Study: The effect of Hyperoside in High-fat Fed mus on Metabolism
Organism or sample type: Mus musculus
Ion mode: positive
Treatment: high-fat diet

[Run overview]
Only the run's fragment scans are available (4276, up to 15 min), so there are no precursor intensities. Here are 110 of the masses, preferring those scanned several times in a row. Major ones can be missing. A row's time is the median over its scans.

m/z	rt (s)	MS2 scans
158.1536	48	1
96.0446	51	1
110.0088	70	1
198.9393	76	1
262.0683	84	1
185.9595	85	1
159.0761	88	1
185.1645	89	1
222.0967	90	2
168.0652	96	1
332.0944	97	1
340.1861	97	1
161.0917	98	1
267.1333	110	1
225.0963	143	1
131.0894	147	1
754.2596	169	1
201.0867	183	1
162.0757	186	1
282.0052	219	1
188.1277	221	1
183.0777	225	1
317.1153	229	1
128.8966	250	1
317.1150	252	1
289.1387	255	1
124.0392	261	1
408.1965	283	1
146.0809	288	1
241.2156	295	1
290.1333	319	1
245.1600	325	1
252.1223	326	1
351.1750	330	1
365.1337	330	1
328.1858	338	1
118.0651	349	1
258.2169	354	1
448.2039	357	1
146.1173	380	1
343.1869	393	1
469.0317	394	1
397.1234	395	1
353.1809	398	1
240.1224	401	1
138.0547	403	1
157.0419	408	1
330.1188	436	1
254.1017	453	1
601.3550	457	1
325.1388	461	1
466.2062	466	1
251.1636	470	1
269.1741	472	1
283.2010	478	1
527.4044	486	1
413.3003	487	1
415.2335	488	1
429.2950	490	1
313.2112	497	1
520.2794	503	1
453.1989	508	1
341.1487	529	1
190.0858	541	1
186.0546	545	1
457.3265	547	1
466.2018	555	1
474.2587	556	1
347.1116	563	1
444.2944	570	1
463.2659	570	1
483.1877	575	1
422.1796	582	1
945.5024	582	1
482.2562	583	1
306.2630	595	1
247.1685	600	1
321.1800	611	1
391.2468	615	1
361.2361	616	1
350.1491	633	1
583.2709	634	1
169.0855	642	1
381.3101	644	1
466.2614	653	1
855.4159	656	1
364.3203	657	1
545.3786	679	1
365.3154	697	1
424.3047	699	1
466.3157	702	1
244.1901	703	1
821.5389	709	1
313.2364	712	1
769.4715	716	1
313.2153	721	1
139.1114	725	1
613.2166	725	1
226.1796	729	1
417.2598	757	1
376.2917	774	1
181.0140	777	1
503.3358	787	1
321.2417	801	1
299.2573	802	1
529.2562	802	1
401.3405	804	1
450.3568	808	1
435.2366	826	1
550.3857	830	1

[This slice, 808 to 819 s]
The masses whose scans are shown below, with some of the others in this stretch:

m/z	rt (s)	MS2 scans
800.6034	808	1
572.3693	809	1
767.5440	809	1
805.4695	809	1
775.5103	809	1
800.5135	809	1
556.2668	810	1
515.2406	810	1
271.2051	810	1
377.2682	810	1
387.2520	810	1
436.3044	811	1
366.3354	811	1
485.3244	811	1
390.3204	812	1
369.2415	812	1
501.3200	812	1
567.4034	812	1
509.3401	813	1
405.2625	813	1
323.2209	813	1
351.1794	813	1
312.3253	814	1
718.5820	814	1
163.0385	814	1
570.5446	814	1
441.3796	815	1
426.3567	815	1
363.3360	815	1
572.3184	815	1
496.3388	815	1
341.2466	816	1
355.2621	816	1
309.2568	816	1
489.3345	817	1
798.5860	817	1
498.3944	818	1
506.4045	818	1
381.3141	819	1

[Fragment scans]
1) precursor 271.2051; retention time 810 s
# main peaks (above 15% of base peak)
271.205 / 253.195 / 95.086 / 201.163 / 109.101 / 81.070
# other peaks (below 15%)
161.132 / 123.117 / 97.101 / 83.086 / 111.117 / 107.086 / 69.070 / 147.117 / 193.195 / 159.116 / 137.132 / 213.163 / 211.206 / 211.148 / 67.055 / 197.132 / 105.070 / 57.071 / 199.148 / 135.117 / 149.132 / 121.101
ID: The ion is C19H27O+. Possibly formed in the source.
Assigned peaks:
m/z 271.205 C19H27O+ (precursor)
m/z 253.195 C19H25+ loss of H2O
m/z 213.163 C16H21+ loss of C3H6O
m/z 211.148 C16H19+ loss of C3H8O
m/z 201.163 C15H21+ loss of C4H6O
m/z 199.148 C15H19+ loss of C4H8O
m/z 197.132 C15H17+ loss of C4H10O
m/z 161.132 C12H17+ loss of C7H10O
m/z 159.116 C12H15+ loss of C7H12O
m/z 149.132 C11H17+ loss of C8H10O
m/z 147.117 C11H15+ loss of C8H12O
m/z 137.132 C10H17+ loss of C9H10O
m/z 135.117 C10H15+ loss of C9H12O
m/z 123.117 C9H15+ loss of C10H12O
m/z 121.101 C9H13+ loss of C10H14O
m/z 111.117 C8H15+ loss of C11H12O
m/z 109.101 C8H13+ loss of C11H14O
m/z 107.086 C8H11+ loss of C11H16O
m/z 105.070 C8H9+ loss of C11H18O
m/z 97.101 C7H13+ loss of C12H14O
m/z 95.086 C7H11+ loss of C12H16O
m/z 83.086 C6H11+ loss of C13H16O
m/z 81.070 C6H9+ loss of C13H18O
m/z 69.070 C5H9+
m/z 67.055 C5H7+
m/z 57.071 C4H9+

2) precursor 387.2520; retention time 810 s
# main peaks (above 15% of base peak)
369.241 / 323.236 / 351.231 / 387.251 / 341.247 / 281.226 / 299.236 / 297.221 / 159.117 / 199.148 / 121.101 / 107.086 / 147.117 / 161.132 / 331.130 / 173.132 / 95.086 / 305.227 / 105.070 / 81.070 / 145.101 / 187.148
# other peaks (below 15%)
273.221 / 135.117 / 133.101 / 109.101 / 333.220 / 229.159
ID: Formula C24H34O4, ion [M+H]+. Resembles Bufalin (CC12CCC(O)CC1CCC1C2CCC2(C)C(c3ccc(=O)oc3)CCC12O) but not peak for peak; possibly an isomer.
Assigned peaks:
m/z 387.251 C24H35O4+ (precursor)
m/z 369.241 C24H33O3+ loss of H2O
m/z 351.231 C24H31O2+ loss of 2 H2O
m/z 323.236 C23H31O+ loss of CH2O2 + H2O
m/z 305.227 C23H29+
m/z 199.148 C15H19+ loss of C9H16O4
m/z 187.148 C14H19+
m/z 173.132 C13H17+
m/z 161.132 C12H17+
m/z 159.117 C12H15+
m/z 147.117 C11H15+
m/z 145.101 C11H13+
m/z 135.117 C10H15+
m/z 133.101 C10H13+
m/z 121.101 C9H13+
m/z 109.101 C8H13+
m/z 107.086 C8H11+
m/z 105.070 C8H9+
m/z 95.086 C7H11+
m/z 81.070 C6H9+

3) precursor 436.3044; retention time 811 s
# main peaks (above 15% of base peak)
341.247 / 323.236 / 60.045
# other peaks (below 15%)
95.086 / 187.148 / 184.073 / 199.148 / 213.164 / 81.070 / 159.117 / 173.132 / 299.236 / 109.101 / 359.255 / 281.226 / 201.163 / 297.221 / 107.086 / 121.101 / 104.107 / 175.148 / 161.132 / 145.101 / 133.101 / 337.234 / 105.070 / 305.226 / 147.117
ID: Tentative composition C25H42NO5+.
Assigned peaks:
m/z 341.247 C23H33O2+
m/z 323.236 C23H31O+
m/z 305.226 C23H29+
m/z 299.236 C21H31O+ loss of C4H11NO4
m/z 213.164 C16H21+
m/z 201.163 C15H21+
m/z 199.148 C15H19+
m/z 187.148 C14H19+
m/z 175.148 C13H19+
m/z 173.132 C13H17+
m/z 161.132 C12H17+
m/z 159.117 C12H15+
m/z 147.117 C11H15+
m/z 145.101 C11H13+
m/z 133.101 C10H13+
m/z 121.101 C9H13+
m/z 109.101 C8H13+
m/z 107.086 C8H11+
m/z 105.070 C8H9+
m/z 104.107 C5H14NO+
m/z 95.086 C7H11+
m/z 81.070 C6H9+
m/z 60.045 C2H6NO+

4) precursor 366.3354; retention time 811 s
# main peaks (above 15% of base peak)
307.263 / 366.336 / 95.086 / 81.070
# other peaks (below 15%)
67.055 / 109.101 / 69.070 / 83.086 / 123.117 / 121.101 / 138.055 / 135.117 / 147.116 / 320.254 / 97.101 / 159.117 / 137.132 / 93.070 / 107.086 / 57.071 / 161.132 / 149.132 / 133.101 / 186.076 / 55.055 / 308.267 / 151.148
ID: Tentatively the lipid FA 18:2 ester of choline (C23H44NO2, [M]+).
Assigned peaks:
m/z 366.336 C23H44NO2+ (precursor)
m/z 307.263 C20H35O2+ loss of C3H9N
m/z 147.116 C11H15+
m/z 135.117 C10H15+
m/z 123.117 C9H15+
m/z 121.101 C9H13+
m/z 109.101 C8H13+
m/z 95.086 C7H11+
m/z 83.086 C6H11+
m/z 81.070 C6H9+
m/z 69.070 C5H9+
m/z 67.055 C5H7+

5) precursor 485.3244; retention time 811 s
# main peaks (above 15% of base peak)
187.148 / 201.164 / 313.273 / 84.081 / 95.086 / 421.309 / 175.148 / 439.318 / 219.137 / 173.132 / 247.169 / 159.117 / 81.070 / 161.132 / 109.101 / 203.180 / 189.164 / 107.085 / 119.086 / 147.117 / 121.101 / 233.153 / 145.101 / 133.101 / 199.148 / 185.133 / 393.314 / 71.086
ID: Neutral losses: CH2O2 + H2O to 421.309. Low-mass fragments fit 173.132 C13H17+, 161.132 C12H17+, 159.117 C12H15+, 147.117 C11H15+, 145.101 C11H13+, 133.101 C10H13+, 121.101 C9H13+, 119.086 C9H11+, 109.101 C8H13+, 107.085 C8H11+, 95.086 C7H11+, 84.081 C5H10N+.

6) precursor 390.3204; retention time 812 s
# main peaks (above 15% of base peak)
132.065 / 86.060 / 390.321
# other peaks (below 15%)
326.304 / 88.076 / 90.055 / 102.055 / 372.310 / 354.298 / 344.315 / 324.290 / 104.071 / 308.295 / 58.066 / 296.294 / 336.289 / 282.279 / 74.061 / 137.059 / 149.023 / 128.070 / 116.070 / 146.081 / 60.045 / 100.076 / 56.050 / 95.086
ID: C21H44NO5+; most likely C21H43NO5 as [M+H]+. No structure assigned.
Assigned peaks:
m/z 390.321 C21H44NO5+ (precursor)
m/z 372.310 C21H42NO4+ loss of H2O
m/z 326.304 C20H40NO2+ loss of CH2O2 + H2O
m/z 324.290 C20H38NO2+
m/z 308.295 C20H38NO+
m/z 132.065 C5H10NO3+
m/z 104.071 C4H10NO2+
m/z 102.055 C4H8NO2+
m/z 90.055 C3H8NO2+
m/z 88.076 C4H10NO+
m/z 86.060 C4H8NO+
m/z 58.066 C3H8N+
Ranked candidates for C21H43NO5 [M+H]+:
0.18 CCCCCCCCCCCCCCC(O)C(O)C(CO)NC(C)C(=O)O (in silico)
0.82 something else

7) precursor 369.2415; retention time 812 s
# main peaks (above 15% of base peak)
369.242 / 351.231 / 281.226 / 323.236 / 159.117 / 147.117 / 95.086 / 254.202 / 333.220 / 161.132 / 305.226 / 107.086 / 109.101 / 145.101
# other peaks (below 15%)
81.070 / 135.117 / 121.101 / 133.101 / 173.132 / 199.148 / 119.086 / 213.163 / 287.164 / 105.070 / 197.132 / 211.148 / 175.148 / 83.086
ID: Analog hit: Muricholic acid | CC(CCC(=O)O)C1CCC2C3C(O)C(O)C4CC(O)CCC4(C)C3CCC12C | [M+H-2H2O]+ | delta -4.0313 | -H4. (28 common, 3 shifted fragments) That gives C24H33O3+. Treat the relationship as a lead only.
Assigned peaks:
m/z 369.242 C24H33O3+ (precursor)
m/z 351.231 C24H31O2+ loss of H2O
m/z 254.202 C19H26+•
m/z 213.163 C16H21+ loss of C8H12O3
m/z 211.148 C16H19+ loss of C8H14O3
m/z 199.148 C15H19+ loss of C9H14O3
m/z 175.148 C13H19+ loss of C11H14O3
m/z 173.132 C13H17+ loss of C11H16O3
m/z 161.132 C12H17+
m/z 159.117 C12H15+
m/z 147.117 C11H15+
m/z 145.101 C11H13+
m/z 135.117 C10H15+
m/z 133.101 C10H13+
m/z 121.101 C9H13+
m/z 119.086 C9H11+
m/z 109.101 C8H13+
m/z 107.086 C8H11+
m/z 105.070 C8H9+
m/z 95.086 C7H11+
m/z 83.086 C6H11+
m/z 81.070 C6H9+

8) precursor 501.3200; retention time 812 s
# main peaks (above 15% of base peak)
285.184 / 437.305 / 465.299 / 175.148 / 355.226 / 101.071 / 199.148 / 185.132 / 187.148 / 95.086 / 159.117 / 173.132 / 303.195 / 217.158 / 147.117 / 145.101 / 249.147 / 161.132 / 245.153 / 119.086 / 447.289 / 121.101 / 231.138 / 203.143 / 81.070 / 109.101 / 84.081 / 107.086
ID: Precursor ion composition C30H45O6+; no structure assigned.
Assigned peaks:
m/z 465.299 C30H41O4+ loss of 2 H2O
m/z 447.289 C30H39O3+ loss of 3 H2O
m/z 437.305 C29H41O3+ loss of CH2O2 + H2O
m/z 355.226 C23H31O3+ loss of C7H14O3
m/z 303.195 C19H27O3+ loss of C11H18O3
m/z 285.184 C19H25O2+
m/z 245.153 C16H21O2+
m/z 231.138 C15H19O2+
m/z 217.158 C15H21O+
m/z 203.143 C14H19O+
m/z 199.148 C15H19+
m/z 187.148 C14H19+
m/z 185.132 C14H17+
m/z 175.148 C13H19+
m/z 173.132 C13H17+
m/z 161.132 C12H17+
m/z 159.117 C12H15+
m/z 147.117 C11H15+
m/z 145.101 C11H13+
m/z 121.101 C9H13+
m/z 119.086 C9H11+
m/z 109.101 C8H13+
m/z 107.086 C8H11+
m/z 95.086 C7H11+
m/z 81.070 C6H9+

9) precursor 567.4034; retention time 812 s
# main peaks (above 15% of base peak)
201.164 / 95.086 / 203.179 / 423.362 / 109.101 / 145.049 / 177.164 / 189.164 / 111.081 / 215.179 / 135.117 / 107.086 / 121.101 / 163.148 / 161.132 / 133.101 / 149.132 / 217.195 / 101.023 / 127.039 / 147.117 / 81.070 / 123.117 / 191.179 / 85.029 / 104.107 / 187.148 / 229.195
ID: The ion is C36H55O5+. Likely class: Prenol lipids.
Assigned peaks:
m/z 423.362 C30H47O+ loss of C6H8O4
m/z 229.195 C17H25+
m/z 217.195 C16H25+
m/z 215.179 C16H23+
m/z 203.179 C15H23+
m/z 201.164 C15H21+
m/z 191.179 C14H23+
m/z 189.164 C14H21+
m/z 187.148 C14H19+
m/z 177.164 C13H21+
m/z 163.148 C12H19+
m/z 161.132 C12H17+
m/z 149.132 C11H17+
m/z 147.117 C11H15+
m/z 145.049 C6H9O4+
m/z 135.117 C10H15+
m/z 133.101 C10H13+
m/z 127.039 C6H7O3+
m/z 123.117 C9H15+
m/z 121.101 C9H13+
m/z 111.081 C7H11O+
m/z 109.101 C8H13+
m/z 107.086 C8H11+
m/z 101.023 C4H5O3+
m/z 95.086 C7H11+
m/z 85.029 C4H5O2+
m/z 81.070 C6H9+

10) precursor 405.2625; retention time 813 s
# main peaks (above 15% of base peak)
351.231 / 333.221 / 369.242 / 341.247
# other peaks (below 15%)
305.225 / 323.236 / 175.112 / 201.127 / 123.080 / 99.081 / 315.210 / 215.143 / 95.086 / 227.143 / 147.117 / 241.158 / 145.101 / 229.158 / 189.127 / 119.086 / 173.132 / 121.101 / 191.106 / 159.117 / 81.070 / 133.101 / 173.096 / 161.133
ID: C24H37O5+; most likely C24H36O5 as [M+H]+. No structure assigned. Likely class: Steroids and steroid derivatives.
Assigned peaks:
m/z 369.242 C24H33O3+ loss of 2 H2O
m/z 351.231 C24H31O2+ loss of 3 H2O
m/z 341.247 C23H33O2+ loss of CH2O2 + H2O
m/z 333.221 C24H29O+
m/z 323.236 C23H31O+
m/z 315.210 C24H27+
m/z 241.158 C17H21O+ loss of C7H16O4
m/z 229.158 C16H21O+ loss of C8H16O4
m/z 227.143 C16H19O+ loss of C8H18O4
m/z 215.143 C15H19O+ loss of C9H18O4
m/z 201.127 C14H17O+
m/z 189.127 C13H17O+
m/z 175.112 C12H15O+
m/z 173.132 C13H17+
m/z 147.117 C11H15+
m/z 145.101 C11H13+
m/z 123.080 C8H11O+
m/z 119.086 C9H11+
m/z 99.081 C6H11O+
m/z 95.086 C7H11+
Ranked candidates for C24H36O5 [M+H]+:
0.07 6,7-diketolithocholic acid, CC(CCC(=O)O)C1CCC2C3C(=O)C(=O)C4CC(O)CCC4(C)C3CCC12C
0.04 2beta,3beta-Dihydroxy-6-oxo-5alpha-chol-7-en-24-oic acid, CC(CCC(=O)O)C1CCC2C3=CC(=O)C4CC(O)C(O)CC4(C)C3CCC21C
0.89 something else

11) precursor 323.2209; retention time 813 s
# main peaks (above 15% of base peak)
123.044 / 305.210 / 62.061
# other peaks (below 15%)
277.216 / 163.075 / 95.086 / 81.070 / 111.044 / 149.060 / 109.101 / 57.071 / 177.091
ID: The ion is C19H31O4+.
Assigned peaks:
m/z 305.210 C19H29O3+ loss of H2O
m/z 277.216 C18H29O2+ loss of CH2O2
m/z 163.075 C10H11O2+ loss of C9H20O2
m/z 123.044 C7H7O2+
m/z 95.086 C7H11+
m/z 81.070 C6H9+

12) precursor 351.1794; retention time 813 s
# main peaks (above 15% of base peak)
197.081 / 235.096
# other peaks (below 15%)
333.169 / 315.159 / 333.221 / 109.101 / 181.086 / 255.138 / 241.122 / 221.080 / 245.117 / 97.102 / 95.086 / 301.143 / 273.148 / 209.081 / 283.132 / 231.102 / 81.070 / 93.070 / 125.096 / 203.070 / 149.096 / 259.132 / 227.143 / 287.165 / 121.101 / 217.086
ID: C19H27O6+; most likely C19H26O6 as [M+H]+. No structure assigned.
Assigned peaks:
m/z 333.169 C19H25O5+ loss of H2O
m/z 315.159 C19H23O4+ loss of 2 H2O
m/z 301.143 C18H21O4+
m/z 273.148 C17H21O3+ loss of C2H6O3
m/z 255.138 C17H19O2+
m/z 245.117 C15H17O3+ loss of C4H10O3
m/z 241.122 C16H17O2+
m/z 235.096 C13H15O4+ loss of C6H12O2
m/z 221.080 C12H13O4+ loss of C7H14O2
m/z 209.081 C11H13O4+ loss of C8H14O2
m/z 197.081 C10H13O4+ loss of C9H14O2
m/z 181.086 C10H13O3+ loss of C9H14O3
m/z 109.101 C8H13+
m/z 97.102 C7H13+
m/z 95.086 C7H11+

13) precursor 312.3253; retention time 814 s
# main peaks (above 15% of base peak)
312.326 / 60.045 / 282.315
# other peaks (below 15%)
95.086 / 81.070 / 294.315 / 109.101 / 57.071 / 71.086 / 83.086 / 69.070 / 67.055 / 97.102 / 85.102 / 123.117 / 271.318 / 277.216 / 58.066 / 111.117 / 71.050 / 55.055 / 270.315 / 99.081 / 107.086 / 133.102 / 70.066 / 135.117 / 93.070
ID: The ion is C20H42NO+.
Assigned peaks:
m/z 312.326 C20H42NO+ (precursor)
m/z 294.315 C20H40N+ loss of H2O
m/z 282.315 C19H40N+ loss of CH2O
m/z 270.315 C18H40N+ loss of C2H2O
m/z 135.117 C10H15+
m/z 123.117 C9H15+
m/z 111.117 C8H15+
m/z 109.101 C8H13+
m/z 107.086 C8H11+
m/z 99.081 C6H11O+
m/z 97.102 C7H13+
m/z 95.086 C7H11+
m/z 93.070 C7H9+
m/z 85.102 C6H13+
m/z 83.086 C6H11+
m/z 81.070 C6H9+
m/z 71.086 C5H11+
m/z 71.050 C4H7O+
m/z 70.066 C4H8N+
m/z 69.070 C5H9+
m/z 67.055 C5H7+
m/z 60.045 C2H6NO+
m/z 58.066 C3H8N+
m/z 57.071 C4H9+
m/z 55.055 C4H7+

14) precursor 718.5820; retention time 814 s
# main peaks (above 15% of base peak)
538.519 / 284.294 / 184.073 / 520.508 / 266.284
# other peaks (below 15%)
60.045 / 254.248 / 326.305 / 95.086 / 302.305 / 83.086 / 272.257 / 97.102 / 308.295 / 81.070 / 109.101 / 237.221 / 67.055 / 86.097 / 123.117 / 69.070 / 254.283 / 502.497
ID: Tentatively the lipid HexCer 34:0;O3 (C40H79NO9, [M+H]+).
Assigned peaks:
m/z 538.519 C34H68NO3+ loss of C6H12O6
m/z 520.508 C34H66NO2+ loss of C6H14O7
m/z 326.305 C20H40NO2+
m/z 302.305 C18H40NO2+
m/z 284.294 C18H38NO+
m/z 266.284 C18H36N+
m/z 254.248 C16H32NO+
m/z 97.102 C7H13+
m/z 95.086 C7H11+
m/z 83.086 C6H11+
m/z 60.045 C2H6NO+

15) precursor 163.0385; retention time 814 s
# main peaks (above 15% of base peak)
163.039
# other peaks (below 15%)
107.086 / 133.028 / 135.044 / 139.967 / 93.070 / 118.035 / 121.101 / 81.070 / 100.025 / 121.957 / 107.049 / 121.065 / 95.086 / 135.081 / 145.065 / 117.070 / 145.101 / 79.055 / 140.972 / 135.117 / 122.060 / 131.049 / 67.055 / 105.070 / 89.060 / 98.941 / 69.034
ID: C9H7O3+; most likely C9H6O3 as [M+H]+. No structure assigned.

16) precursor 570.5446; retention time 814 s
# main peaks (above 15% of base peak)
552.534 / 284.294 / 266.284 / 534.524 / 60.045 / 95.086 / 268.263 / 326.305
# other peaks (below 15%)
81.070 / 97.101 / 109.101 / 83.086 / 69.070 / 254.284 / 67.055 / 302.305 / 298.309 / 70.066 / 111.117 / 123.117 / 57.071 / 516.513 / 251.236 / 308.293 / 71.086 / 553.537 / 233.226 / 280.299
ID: C35H72NO4+; most likely C35H71NO4 as [M+H]+. No structure assigned.
Assigned peaks:
m/z 552.534 C35H70NO3+ loss of H2O
m/z 534.524 C35H68NO2+ loss of 2 H2O
m/z 516.513 C35H66NO+ loss of 3 H2O
m/z 326.305 C20H40NO2+
m/z 302.305 C18H40NO2+
m/z 284.294 C18H38NO+
m/z 280.299 C19H38N+
m/z 268.263 C17H34NO+
m/z 266.284 C18H36N+
m/z 254.284 C17H36N+
m/z 251.236 C17H31O+
m/z 233.226 C17H29+
m/z 123.117 C9H15+
m/z 111.117 C8H15+
m/z 109.101 C8H13+
m/z 97.101 C7H13+
m/z 95.086 C7H11+
m/z 83.086 C6H11+
m/z 81.070 C6H9+
m/z 71.086 C5H11+
m/z 70.066 C4H8N+
m/z 69.070 C5H9+
m/z 67.055 C5H7+
m/z 60.045 C2H6NO+
m/z 57.071 C4H9+

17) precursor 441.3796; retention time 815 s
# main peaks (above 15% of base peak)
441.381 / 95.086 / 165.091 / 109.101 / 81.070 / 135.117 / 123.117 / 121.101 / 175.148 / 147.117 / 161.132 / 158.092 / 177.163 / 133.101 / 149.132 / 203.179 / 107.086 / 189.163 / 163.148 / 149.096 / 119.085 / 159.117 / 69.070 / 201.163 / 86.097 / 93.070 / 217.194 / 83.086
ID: Best formula C24H48N4O3 as [M+H]+; not identified further.
Assigned peaks:
m/z 441.381 C24H49N4O3+ (precursor)
m/z 217.194 C16H25+
m/z 203.179 C15H23+
m/z 201.163 C15H21+
m/z 189.163 C14H21+
m/z 177.163 C13H21+
m/z 175.148 C13H19+
m/z 165.091 C10H13O2+
m/z 163.148 C12H19+
m/z 161.132 C12H17+
m/z 159.117 C12H15+
m/z 158.092 C6H12N3O2+
m/z 149.132 C11H17+
m/z 149.096 C10H13O+
m/z 147.117 C11H15+
m/z 135.117 C10H15+
m/z 133.101 C10H13+
m/z 123.117 C9H15+
m/z 121.101 C9H13+
m/z 119.085 C9H11+
m/z 109.101 C8H13+
m/z 107.086 C8H11+
m/z 95.086 C7H11+
m/z 93.070 C7H9+
m/z 86.097 C5H12N+
m/z 83.086 C6H11+
m/z 81.070 C6H9+
m/z 69.070 C5H9+

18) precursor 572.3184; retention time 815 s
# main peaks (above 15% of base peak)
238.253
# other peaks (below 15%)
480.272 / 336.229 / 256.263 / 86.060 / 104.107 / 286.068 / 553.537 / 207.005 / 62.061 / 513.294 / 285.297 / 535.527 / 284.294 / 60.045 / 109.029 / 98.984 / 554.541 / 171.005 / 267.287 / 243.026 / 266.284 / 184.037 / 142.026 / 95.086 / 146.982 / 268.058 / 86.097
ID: Low-mass fragments fit 104.107 C5H14NO+, 86.060 C4H8NO+. Ranked ion formulas (unconfirmed): C30H47NNaO8+, score 0.11.

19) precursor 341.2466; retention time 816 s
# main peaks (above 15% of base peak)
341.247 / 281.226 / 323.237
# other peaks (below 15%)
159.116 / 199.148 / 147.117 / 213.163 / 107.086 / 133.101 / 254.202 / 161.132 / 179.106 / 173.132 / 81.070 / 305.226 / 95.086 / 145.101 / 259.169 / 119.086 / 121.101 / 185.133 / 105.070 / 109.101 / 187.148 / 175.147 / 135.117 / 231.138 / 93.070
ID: The ion is C23H33O2+.
Assigned peaks:
m/z 341.247 C23H33O2+ (precursor)
m/z 323.237 C23H31O+ loss of H2O
m/z 305.226 C23H29+ loss of 2 H2O
m/z 281.226 C21H29+ loss of C2H4O2
m/z 259.169 C17H23O2+ loss of C6H10
m/z 254.202 C19H26+•
m/z 231.138 C15H19O2+ loss of C8H14
m/z 213.163 C16H21+ loss of C7H12O2
m/z 199.148 C15H19+ loss of C8H14O2
m/z 187.148 C14H19+ loss of C9H14O2
m/z 185.133 C14H17+ loss of C9H16O2
m/z 179.106 C11H15O2+ loss of C12H18
m/z 175.147 C13H19+ loss of C10H14O2
m/z 173.132 C13H17+ loss of C10H16O2
m/z 161.132 C12H17+ loss of C11H16O2
m/z 159.116 C12H15+ loss of C11H18O2
m/z 147.117 C11H15+ loss of C12H18O2
m/z 145.101 C11H13+ loss of C12H20O2
m/z 135.117 C10H15+
m/z 133.101 C10H13+
m/z 121.101 C9H13+
m/z 119.086 C9H11+
m/z 109.101 C8H13+
m/z 107.086 C8H11+
m/z 105.070 C8H9+
m/z 95.086 C7H11+
m/z 93.070 C7H9+
m/z 81.070 C6H9+

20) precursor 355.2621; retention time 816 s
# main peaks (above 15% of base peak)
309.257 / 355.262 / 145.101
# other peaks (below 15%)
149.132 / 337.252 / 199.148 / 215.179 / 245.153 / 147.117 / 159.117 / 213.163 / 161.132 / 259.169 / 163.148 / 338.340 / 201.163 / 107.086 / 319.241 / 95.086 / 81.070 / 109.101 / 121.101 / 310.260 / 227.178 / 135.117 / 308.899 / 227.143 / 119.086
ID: The ion is C24H35O2+.
Assigned peaks:
m/z 355.262 C24H35O2+ (precursor)
m/z 337.252 C24H33O+ loss of H2O
m/z 309.257 C23H33+ loss of CH2O2
m/z 259.169 C17H23O2+ loss of C7H12
m/z 245.153 C16H21O2+ loss of C8H14
m/z 215.179 C16H23+ loss of C8H12O2
m/z 213.163 C16H21+ loss of C8H14O2
m/z 201.163 C15H21+ loss of C9H14O2
m/z 199.148 C15H19+ loss of C9H16O2
m/z 163.148 C12H19+ loss of C12H16O2
m/z 161.132 C12H17+ loss of C12H18O2
m/z 159.117 C12H15+ loss of C12H20O2
m/z 149.132 C11H17+
m/z 147.117 C11H15+
m/z 145.101 C11H13+

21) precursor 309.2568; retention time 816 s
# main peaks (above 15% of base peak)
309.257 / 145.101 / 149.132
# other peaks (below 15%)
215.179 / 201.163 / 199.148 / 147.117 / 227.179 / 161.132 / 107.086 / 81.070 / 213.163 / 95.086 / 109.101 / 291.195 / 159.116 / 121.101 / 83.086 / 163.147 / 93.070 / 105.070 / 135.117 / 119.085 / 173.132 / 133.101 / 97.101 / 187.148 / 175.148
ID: Tentative composition C23H33+. This spectrum alone may not be enough to confirm it.
Assigned peaks:
m/z 309.257 C23H33+ (precursor)
m/z 227.179 C17H23+ loss of C6H10
m/z 215.179 C16H23+ loss of C7H10
m/z 213.163 C16H21+ loss of C7H12
m/z 201.163 C15H21+ loss of C8H12
m/z 199.148 C15H19+ loss of C8H14
m/z 187.148 C14H19+ loss of C9H14
m/z 175.148 C13H19+ loss of C10H14
m/z 173.132 C13H17+ loss of C10H16
m/z 163.147 C12H19+ loss of C11H14
m/z 161.132 C12H17+ loss of C11H16
m/z 159.116 C12H15+ loss of C11H18
m/z 149.132 C11H17+ loss of C12H16
m/z 147.117 C11H15+ loss of C12H18
m/z 145.101 C11H13+ loss of C12H20
m/z 135.117 C10H15+ loss of C13H18
m/z 133.101 C10H13+ loss of C13H20
m/z 121.101 C9H13+ loss of C14H20
m/z 119.085 C9H11+ loss of C14H22
m/z 109.101 C8H13+
m/z 107.086 C8H11+
m/z 105.070 C8H9+
m/z 97.101 C7H13+
m/z 95.086 C7H11+
m/z 93.070 C7H9+
m/z 83.086 C6H11+
m/z 81.070 C6H9+

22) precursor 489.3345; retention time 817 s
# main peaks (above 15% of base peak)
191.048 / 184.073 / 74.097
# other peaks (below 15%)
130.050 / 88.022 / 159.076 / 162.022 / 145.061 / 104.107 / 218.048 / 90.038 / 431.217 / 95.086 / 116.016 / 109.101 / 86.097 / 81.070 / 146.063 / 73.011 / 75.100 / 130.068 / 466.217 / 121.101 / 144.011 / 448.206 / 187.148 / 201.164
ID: Ranked ion formulas (unconfirmed): C25H49N2O5S+, score 0.61. Assuming C25H49N2O5S+: peaks explained: 162.022 C5H8NO3S+, 159.076 C6H11N2O3+, 145.061 C5H9N2O3+, 130.050 C5H8NO3+, 104.107 C5H14NO+, 90.038 C3H8NS+, 88.022 C3H6NS+, 74.097 C4H12N+.

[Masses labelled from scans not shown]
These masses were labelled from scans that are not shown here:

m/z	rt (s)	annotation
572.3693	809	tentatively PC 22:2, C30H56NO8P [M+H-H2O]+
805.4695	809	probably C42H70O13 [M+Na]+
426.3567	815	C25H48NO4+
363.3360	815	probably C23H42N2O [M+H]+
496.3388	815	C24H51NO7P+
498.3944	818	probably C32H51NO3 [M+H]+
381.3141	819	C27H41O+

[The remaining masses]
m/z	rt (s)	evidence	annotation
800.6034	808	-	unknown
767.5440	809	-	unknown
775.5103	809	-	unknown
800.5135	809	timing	probably [M+NH4]+ of the molecule that gives 805.4695 (C42H70O13)
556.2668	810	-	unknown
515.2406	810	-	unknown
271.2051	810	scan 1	C19H27O+
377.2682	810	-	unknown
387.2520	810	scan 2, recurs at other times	tentatively Bufalin or an isomer, C24H34O4 [M+H]+ (perhaps background, or a peak's tail)
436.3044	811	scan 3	tentatively C25H42NO5+
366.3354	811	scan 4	tentatively FA 18:2 ester of choline, C23H44NO2 [M]+
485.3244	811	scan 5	unknown
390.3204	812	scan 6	probably C21H43NO5 [M+H]+
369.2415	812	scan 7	C24H33O3+
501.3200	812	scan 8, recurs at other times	C30H45O6+ (perhaps background, or a peak's tail)
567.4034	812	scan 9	C36H55O5+
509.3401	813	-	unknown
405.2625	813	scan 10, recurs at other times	probably C24H36O5 [M+H]+ (perhaps background, or a peak's tail)
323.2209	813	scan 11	C19H31O4+
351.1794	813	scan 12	probably C19H26O6 [M+H]+
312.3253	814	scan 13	C20H42NO+
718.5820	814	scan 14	tentatively HexCer 34:0;O3, C40H79NO9 [M+H]+
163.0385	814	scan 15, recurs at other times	probably C9H6O3 [M+H]+ (perhaps background, or a peak's tail)
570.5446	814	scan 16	probably C35H71NO4 [M+H]+
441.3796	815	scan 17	probably C24H48N4O3 [M+H]+
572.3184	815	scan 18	unknown
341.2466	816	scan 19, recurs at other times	C23H33O2+ (perhaps background, or a peak's tail)
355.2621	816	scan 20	C24H35O2+
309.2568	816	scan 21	tentatively C23H33+
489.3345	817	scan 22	unknown
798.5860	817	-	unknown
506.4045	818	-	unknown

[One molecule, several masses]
- At 809 s, 2 masses probably come from one molecule, C42H70O13: 805.4695 [M+Na]+ and 800.5135 [M+NH4]+.